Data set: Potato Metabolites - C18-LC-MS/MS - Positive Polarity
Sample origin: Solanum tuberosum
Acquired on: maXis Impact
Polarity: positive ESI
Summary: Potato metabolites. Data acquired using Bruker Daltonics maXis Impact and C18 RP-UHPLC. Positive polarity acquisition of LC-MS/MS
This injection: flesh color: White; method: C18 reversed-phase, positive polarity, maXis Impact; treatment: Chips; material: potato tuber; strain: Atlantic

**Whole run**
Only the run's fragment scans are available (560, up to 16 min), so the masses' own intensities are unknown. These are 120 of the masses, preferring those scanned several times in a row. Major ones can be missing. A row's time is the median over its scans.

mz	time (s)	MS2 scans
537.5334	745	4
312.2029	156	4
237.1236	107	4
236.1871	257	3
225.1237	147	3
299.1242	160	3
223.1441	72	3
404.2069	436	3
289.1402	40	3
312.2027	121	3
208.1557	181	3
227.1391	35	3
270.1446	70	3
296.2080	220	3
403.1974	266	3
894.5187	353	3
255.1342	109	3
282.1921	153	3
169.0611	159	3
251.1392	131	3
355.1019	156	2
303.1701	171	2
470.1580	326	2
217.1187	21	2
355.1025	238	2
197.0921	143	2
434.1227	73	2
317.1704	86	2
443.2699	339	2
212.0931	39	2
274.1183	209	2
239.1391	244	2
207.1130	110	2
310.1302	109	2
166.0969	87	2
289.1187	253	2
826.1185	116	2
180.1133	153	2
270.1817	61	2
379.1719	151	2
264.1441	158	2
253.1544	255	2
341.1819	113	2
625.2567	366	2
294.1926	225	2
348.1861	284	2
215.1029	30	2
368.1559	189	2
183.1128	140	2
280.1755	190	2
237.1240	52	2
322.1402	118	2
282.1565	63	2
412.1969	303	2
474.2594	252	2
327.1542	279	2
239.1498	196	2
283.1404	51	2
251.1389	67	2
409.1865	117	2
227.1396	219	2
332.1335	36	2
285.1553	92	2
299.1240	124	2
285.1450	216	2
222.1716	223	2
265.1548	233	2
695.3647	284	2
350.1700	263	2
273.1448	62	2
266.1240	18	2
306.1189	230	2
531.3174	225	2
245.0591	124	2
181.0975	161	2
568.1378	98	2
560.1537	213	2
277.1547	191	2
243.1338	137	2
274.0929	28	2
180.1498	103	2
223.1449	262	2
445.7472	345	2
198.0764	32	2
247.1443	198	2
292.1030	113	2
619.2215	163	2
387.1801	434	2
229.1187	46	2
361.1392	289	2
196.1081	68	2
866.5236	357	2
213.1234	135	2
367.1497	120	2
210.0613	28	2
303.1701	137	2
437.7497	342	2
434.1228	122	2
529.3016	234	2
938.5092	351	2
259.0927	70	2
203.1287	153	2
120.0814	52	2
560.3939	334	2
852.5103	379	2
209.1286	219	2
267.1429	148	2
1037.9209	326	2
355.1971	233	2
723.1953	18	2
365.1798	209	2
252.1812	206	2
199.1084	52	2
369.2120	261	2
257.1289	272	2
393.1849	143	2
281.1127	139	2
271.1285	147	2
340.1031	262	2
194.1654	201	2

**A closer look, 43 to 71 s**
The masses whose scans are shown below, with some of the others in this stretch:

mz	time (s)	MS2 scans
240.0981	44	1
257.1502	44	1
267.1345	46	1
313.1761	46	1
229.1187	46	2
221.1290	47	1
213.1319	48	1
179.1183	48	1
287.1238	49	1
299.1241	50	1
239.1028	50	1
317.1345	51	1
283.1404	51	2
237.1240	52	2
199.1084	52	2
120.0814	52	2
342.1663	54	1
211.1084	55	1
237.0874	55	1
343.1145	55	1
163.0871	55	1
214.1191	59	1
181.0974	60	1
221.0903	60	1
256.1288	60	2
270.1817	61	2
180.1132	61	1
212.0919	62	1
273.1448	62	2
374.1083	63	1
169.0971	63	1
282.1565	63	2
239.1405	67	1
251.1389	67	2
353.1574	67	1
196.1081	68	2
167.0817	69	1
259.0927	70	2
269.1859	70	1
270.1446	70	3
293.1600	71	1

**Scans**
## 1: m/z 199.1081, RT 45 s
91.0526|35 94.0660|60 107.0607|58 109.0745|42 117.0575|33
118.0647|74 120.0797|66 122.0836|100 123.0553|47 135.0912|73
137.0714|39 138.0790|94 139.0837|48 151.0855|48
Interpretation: C9H15N2O3+; most likely C9H14N2O3 as [M+H]+. No structure assigned. (p = 0.95).
Fragment ions:
  151.0855 C8H11N2O+
  138.0790 C7H10N2O+•
  137.0714 C7H9N2O+
  135.0912 C8H11N2+
  123.0553 C6H7N2O+
  122.0836 C7H10N2+•
  120.0797 C8H10N+
  118.0647 C8H8N+
  117.0575 C8H7N+•
  107.0607 C6H7N2+
  94.0660 C6H8N+

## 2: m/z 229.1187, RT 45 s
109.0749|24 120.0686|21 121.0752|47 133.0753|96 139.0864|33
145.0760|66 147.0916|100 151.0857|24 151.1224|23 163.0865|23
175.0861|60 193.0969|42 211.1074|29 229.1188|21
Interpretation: C10H17N2O4+; most likely C10H16N2O4 as [M+H]+. No structure assigned. (p = 1.00). Class: Diazines.
Fragment ions:
  229.1188 precursor
  211.1074 C10H15N2O3+
  193.0969 C10H13N2O2+
  175.0861 C10H11N2O+
  163.0865 C9H11N2O+
  151.1224 C9H15N2+
  151.0857 C8H11N2O+
  147.0916 C9H11N2+
  145.0760 C9H9N2+
  139.0864 C7H11N2O+
  133.0753 C8H9N2+
  121.0752 C7H9N2+
  120.0686 C7H8N2+•
  109.0749 C6H9N2+

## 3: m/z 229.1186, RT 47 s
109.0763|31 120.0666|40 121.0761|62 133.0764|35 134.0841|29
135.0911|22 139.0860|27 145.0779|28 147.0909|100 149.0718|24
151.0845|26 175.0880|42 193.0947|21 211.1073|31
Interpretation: C10H17N2O4+; most likely C10H16N2O4 as [M+H]+. No structure assigned. (p = 0.95). Class: Diazines.
Fragment ions:
  211.1073 C10H15N2O3+
  149.0718 C8H9N2O+
  147.0909 C9H11N2+
  139.0860 C7H11N2O+
  135.0911 C8H11N2+
  134.0841 C8H10N2+•
  133.0764 C8H9N2+
  121.0761 C7H9N2+
  120.0666 C4H10NO3+
  109.0763 C6H9N2+

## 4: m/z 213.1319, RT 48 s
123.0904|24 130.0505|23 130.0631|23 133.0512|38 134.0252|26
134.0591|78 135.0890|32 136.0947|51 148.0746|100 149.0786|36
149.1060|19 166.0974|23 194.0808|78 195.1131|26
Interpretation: No annotation.

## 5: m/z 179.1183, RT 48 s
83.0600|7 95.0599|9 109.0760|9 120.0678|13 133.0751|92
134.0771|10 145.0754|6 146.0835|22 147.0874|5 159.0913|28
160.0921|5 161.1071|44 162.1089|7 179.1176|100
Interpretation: The ion is C10H15N2O+. (p = 0.99).
Fragment ions:
  179.1176 precursor
  161.1071 C10H13N2+
  146.0835 C9H10N2+•
  145.0754 C9H9N2+
  133.0751 C8H9N2+
  120.0678 C7H8N2+•
  109.0760 C6H9N2+
  95.0599 C5H7N2+
  83.0600 C4H7N2+

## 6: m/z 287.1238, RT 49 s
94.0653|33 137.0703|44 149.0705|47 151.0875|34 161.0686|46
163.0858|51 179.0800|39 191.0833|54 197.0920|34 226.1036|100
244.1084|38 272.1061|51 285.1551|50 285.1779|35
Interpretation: C12H19N2O6+; most likely C12H18N2O6 as [M+H]+. No structure assigned. This scan alone may not settle the call. (p = 0.77).
Fragment ions:
  197.0920 C9H13N2O3+
  179.0800 C9H11N2O2+
  163.0858 C9H11N2O+
  151.0875 C8H11N2O+
  149.0705 C8H9N2O+
  137.0703 C7H9N2O+
  94.0653 C6H8N+

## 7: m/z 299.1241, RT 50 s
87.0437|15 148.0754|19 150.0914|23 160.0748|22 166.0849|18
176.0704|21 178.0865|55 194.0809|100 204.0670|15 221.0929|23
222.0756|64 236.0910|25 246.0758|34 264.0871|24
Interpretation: Best ion formula, uncertain: C13H19N2O6+. (p = 0.81).
Fragment ions:
  264.0871 C13H14NO5+
  246.0758 C13H12NO4+
  236.0910 C12H14NO4+
  222.0756 C11H12NO4+
  221.0929 C11H13N2O3+
  194.0809 C10H12NO3+
  178.0865 C10H12NO2+
  176.0704 C10H10NO2+
  166.0849 C9H12NO2+
  160.0748 C10H10NO+
  150.0914 C9H12NO+
  148.0754 C9H10NO+
  87.0437 C4H7O2+

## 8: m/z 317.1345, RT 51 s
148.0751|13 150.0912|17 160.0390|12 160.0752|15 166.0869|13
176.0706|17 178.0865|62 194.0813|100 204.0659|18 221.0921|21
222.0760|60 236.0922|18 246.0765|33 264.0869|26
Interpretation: Best ion formula, uncertain: C13H21N2O7+. (p = 0.61).
Fragment ions:
  264.0869 C13H14NO5+
  246.0765 C13H12NO4+
  236.0922 C12H14NO4+
  222.0760 C11H12NO4+
  221.0921 C11H13N2O3+
  204.0659 C11H10NO3+
  194.0813 C10H12NO3+
  178.0865 C10H12NO2+
  176.0706 C10H10NO2+
  166.0869 C9H12NO2+
  160.0752 C10H10NO+
  160.0390 C9H6NO2+
  150.0912 C9H12NO+
  148.0751 C9H10NO+

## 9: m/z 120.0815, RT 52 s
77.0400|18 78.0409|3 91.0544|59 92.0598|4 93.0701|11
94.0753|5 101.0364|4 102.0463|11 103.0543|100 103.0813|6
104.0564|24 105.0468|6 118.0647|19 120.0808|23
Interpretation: The ion is C8H10N+. This scan alone may not settle the call. (p = 0.90).
Fragment ions:
  120.0808 precursor
  103.0543 C8H7+
  102.0463 C8H6+•
  93.0701 C7H9+
  91.0544 C7H7+

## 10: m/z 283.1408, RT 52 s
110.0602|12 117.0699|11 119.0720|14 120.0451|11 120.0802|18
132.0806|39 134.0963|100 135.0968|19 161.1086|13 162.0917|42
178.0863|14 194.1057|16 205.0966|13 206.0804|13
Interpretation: C12H19N4O4+; most likely C12H18N4O4 as [M+H]+. No structure assigned. (p = 0.90). Class: Carboxylic acids and derivatives.
Fragment ions:
  206.0804 C11H12NO3+
  205.0966 C11H13N2O2+
  194.1057 C10H14N2O2+•
  178.0863 C10H12NO2+
  162.0917 C10H12NO+
  134.0963 C9H12N+
  132.0806 C9H10N+
  120.0802 C8H10N+
  120.0451 C7H6NO+
  119.0720 C8H9N+•
  117.0699 C9H9+
  110.0602 C6H8NO+

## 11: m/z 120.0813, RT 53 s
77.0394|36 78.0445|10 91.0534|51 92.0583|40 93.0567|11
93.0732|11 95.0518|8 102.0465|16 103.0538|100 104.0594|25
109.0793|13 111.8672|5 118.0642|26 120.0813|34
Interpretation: The ion is C8H10N+. (p = 1.00).
Fragment ions:
  120.0813 precursor
  103.0538 C8H7+
  102.0465 C8H6+•
  91.0534 C7H7+
  77.0394 C6H5+

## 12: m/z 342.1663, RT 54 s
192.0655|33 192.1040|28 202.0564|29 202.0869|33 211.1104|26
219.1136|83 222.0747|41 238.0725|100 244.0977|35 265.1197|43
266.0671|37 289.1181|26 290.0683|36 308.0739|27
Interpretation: Candidate ion formulas, none certain: C15H24N3O6+ 0.49.

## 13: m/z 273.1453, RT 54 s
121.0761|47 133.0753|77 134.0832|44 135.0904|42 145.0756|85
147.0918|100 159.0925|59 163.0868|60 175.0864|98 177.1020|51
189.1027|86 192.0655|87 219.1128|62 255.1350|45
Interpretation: C12H21N2O5+; most likely C12H20N2O5 as [M+H]+. No structure assigned. (p = 0.97). Class: Diazines.
Candidates for C12H20N2O5 [M+H]+, with the chance of each:
  4-[5-(3,4-dihydroxybutyl)pyrazin-2-yl]butane-1,2,3-triol, OCC(O)CCc1cnc(CC(O)C(O)CO)cn1 (18%)
  other (82%)
Fragment ions:
  255.1350 C12H19N2O4+
  219.1128 C12H15N2O2+
  192.0655 C10H10NO3+
  189.1027 C11H13N2O+
  177.1020 C10H13N2O+
  175.0864 C10H11N2O+
  163.0868 C9H11N2O+
  159.0925 C10H11N2+
  147.0918 C9H11N2+
  145.0756 C9H9N2+
  135.0904 C8H11N2+
  134.0832 C8H10N2+•
  133.0753 C8H9N2+
  121.0761 C7H9N2+

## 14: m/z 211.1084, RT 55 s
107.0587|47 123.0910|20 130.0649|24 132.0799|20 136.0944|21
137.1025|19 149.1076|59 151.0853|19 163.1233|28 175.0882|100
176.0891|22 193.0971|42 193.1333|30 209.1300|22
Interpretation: C10H15N2O3+; most likely C10H14N2O3 as [M+H]+. No structure assigned.

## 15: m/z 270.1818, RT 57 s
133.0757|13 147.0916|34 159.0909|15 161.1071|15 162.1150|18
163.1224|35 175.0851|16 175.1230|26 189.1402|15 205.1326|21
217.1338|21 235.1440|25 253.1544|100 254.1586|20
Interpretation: Best ion formula, uncertain: C13H24N3O3+. (p = 0.51).
Fragment ions:
  253.1544 C13H21N2O3+
  235.1440 C13H19N2O2+
  217.1338 C13H17N2O+
  205.1326 C12H17N2O+
  175.1230 C11H15N2+
  175.0851 C10H11N2O+
  163.1224 C10H15N2+
  162.1150 C10H14N2+•
  161.1071 C10H13N2+
  159.0909 C10H11N2+
  147.0916 C9H11N2+
  133.0757 C8H9N2+

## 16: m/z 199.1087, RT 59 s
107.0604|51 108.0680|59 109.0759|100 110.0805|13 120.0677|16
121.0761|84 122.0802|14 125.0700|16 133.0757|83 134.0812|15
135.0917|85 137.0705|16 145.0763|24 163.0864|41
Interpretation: C9H15N2O3+; most likely C9H14N2O3 as [M+H]+. No structure assigned. (p = 1.00). Class: Diazines.
Candidates for C9H14N2O3 [M+H]+, with the chance of each:
  2-Methyl-3-(2',3',4'-trihydroxybutyl)pyrazine, Cc1nccnc1CC(O)C(O)CO (36%)
  4-(6-methylpyrazin-2-yl)butane-1,2,3-triol, Cc1cncc(CC(O)C(O)CO)n1 (17%)
  other (47%)
Fragment ions:
  163.0864 C9H11N2O+
  145.0763 C9H9N2+
  137.0705 C7H9N2O+
  135.0917 C8H11N2+
  133.0757 C8H9N2+
  125.0700 C6H9N2O+
  121.0761 C7H9N2+
  120.0677 C7H8N2+•
  109.0759 C6H9N2+
  108.0680 C6H8N2+•
  107.0604 C6H7N2+

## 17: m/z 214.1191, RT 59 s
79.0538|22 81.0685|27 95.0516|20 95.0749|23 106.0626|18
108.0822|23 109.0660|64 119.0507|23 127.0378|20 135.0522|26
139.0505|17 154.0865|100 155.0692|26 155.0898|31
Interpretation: Best ion formula, uncertain: C9H16N3O3+. This ion alone may not settle the call.

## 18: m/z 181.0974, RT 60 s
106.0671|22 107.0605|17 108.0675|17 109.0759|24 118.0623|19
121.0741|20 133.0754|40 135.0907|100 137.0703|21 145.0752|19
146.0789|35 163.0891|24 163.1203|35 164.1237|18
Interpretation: The ion is C9H13N2O2+.

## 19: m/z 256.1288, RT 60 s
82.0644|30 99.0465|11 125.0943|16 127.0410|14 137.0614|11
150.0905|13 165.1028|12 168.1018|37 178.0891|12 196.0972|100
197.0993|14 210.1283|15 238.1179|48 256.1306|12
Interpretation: C11H18N3O4+; most likely C11H17N3O4 as [M+H]+. No structure assigned. (p = 0.81).
Candidates for C11H17N3O4 [M+H]+, with the chance of each:
  CC12CC3(O)CNC(=N)NC3(C)C(O)(CC1=O)O2 (in silico) (6%)
  5-[(2,6-dioxopiperidin-1-yl)methyl]oxolane-2-carbohydrazide, NNC(=O)C1CCC(CN2C(=O)CCCC2=O)O1 (4%)
  other (90%)
Fragment ions:
  256.1306 precursor
  238.1179 C11H16N3O3+
  196.0972 C10H14NO3+
  168.1018 C9H14NO2+
  165.1028 C9H13N2O+
  150.0905 C9H12NO+
  127.0410 C9H5N+•
  82.0644 C5H8N+

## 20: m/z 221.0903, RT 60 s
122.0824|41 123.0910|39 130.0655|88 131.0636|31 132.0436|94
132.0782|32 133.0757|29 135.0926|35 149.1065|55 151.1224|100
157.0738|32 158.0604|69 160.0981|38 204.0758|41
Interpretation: Best ion formula, uncertain: C11H13N2O3+. This scan alone may not settle the call.

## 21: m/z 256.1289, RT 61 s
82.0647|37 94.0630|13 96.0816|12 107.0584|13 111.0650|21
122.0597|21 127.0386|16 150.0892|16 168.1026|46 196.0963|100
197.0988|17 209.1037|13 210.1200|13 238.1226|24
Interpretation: The ion is C11H18N3O4+. (p = 0.94).
Fragment ions:
  196.0963 C10H14NO3+
  168.1026 C9H14NO2+
  127.0386 C6H7O3+
  122.0597 C7H8NO+
  96.0816 C6H10N+
  82.0647 C5H8N+

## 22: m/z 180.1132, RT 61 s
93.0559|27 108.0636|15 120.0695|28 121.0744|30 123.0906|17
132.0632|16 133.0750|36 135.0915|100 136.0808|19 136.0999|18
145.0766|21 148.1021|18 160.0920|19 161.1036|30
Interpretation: C9H14N3O+; most likely C9H13N3O as [M+H]+. No structure assigned. Much of the strong signal is not assigned to this ion.

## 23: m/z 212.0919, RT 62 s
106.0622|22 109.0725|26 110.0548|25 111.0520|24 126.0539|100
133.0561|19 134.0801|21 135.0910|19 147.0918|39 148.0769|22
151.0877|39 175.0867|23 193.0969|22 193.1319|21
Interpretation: Best ion formula, uncertain: C10H14NO4+. Much of the strong signal is not assigned to this ion.

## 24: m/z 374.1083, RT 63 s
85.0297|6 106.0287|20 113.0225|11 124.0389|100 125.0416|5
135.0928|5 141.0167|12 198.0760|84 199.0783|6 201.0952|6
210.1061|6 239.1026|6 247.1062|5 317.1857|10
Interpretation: Best ion formula, uncertain: C15H20NO10+. This scan alone may not settle the call. (p = 0.88).
Fragment ions:
  198.0760 C9H12NO4+
  124.0389 C6H6NO2+
  113.0225 C5H5O3+
  106.0287 C6H4NO+

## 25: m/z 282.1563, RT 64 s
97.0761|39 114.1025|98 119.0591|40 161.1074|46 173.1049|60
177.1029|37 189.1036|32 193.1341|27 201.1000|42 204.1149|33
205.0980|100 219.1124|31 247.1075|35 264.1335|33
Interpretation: Low-mass fragments fit 97.0761 C5H9N2+. Candidate ion formulas, none certain: C12H20N5O3+ 0.20.

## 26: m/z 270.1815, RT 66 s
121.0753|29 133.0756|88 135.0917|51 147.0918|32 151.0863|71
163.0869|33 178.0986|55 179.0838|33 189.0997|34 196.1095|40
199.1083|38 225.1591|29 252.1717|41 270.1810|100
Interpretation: Best ion formula, uncertain: C13H24N3O3+. (p = 0.72).
Fragment ions:
  270.1810 precursor
  252.1717 C13H22N3O2+
  225.1591 C12H21N2O2+
  199.1083 C9H15N2O3+
  196.1095 C11H16O3+•
  178.0986 C11H14O2+•
  151.0863 C8H11N2O+
  147.0918 C9H11N2+
  135.0917 C8H11N2+
  133.0756 C8H9N2+
  121.0753 C7H9N2+

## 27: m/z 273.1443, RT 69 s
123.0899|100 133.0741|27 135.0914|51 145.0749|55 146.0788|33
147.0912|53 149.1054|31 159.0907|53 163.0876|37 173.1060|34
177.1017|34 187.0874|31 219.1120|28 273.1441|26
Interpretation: Best ion formula, uncertain: C12H21N2O5+. (p = 0.57). Class: Diazines.
Candidates for C12H20N2O5 [M+H]+, with the chance of each:
  CC(O)C(O)Cc1cnc(C(O)C(O)C(C)O)cn1 (13%)
  4-[6-(1,4-dihydroxybutyl)pyrazin-2-yl]butane-1,2,3-triol, OCCCC(O)c1cncc(CC(O)C(O)CO)n1 (5%)
  4-[5-(2,3-dihydroxybutyl)pyrazin-2-yl]butane-1,2,3-triol, CC(O)C(O)Cc1cnc(CC(O)C(O)CO)cn1 (4%)
  1-[5-(4,4-dihydroxybutyl)pyrazin-2-yl]butane-1,2,3-triol, CC(O)C(O)C(O)c1cnc(CCCC(O)O)cn1 (4%)
  other (74%)
Fragment ions:
  273.1441 precursor
  219.1120 C12H15N2O2+
  187.0874 C11H11N2O+
  177.1017 C10H13N2O+
  173.1060 C11H13N2+
  163.0876 C9H11N2O+
  159.0907 C10H11N2+
  147.0912 C9H11N2+
  145.0749 C9H9N2+
  135.0914 C8H11N2+

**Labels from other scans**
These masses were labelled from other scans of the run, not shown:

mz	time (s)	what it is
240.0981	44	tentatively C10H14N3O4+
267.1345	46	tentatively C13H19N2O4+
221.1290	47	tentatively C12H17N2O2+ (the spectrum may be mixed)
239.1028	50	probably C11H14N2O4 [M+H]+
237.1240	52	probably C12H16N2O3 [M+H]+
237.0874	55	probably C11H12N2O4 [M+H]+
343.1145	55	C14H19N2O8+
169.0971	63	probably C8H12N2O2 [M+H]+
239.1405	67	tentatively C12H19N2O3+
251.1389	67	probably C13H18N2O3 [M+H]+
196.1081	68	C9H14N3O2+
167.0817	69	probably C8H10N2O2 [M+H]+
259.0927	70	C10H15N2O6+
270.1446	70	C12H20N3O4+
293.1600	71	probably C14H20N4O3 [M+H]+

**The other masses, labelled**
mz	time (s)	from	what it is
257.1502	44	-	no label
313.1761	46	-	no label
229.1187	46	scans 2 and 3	probably C10H16N2O4 [M+H]+
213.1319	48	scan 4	no label
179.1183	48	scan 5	C10H15N2O+
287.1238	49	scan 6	probably C12H18N2O6 [M+H]+
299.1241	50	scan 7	tentatively C13H19N2O6+
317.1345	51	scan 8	tentatively C13H21N2O7+
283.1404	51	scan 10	probably C12H18N4O4 [M+H]+
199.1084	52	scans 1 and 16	probably C9H14N2O3 [M+H]+
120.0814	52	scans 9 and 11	probably C8H10N+
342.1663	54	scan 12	no label
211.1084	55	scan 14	probably C10H14N2O3 [M+H]+
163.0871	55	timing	probably [M+H-2H2O]+ of the molecule that gives 199.1084 (C9H14N2O3)
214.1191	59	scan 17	tentatively C9H16N3O3+
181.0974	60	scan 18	probably C9H13N2O2+
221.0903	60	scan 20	tentatively C11H13N2O3+
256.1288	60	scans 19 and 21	probably C11H17N3O4 [M+H]+
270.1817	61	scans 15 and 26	tentatively C13H24N3O3+
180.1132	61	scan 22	probably C9H13N3O [M+H]+ (the spectrum may be mixed)
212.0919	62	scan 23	tentatively C10H14NO4+ (the spectrum may be mixed)
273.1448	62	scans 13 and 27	probably C12H20N2O5 [M+H]+
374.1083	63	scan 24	tentatively C15H20NO10+
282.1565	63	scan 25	no label
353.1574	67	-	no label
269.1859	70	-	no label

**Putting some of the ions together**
- At 52 s, 2 masses probably come from one molecule, C9H14N2O3: 199.1084 [M+H]+ and 163.0871 [M+H-2H2O]+.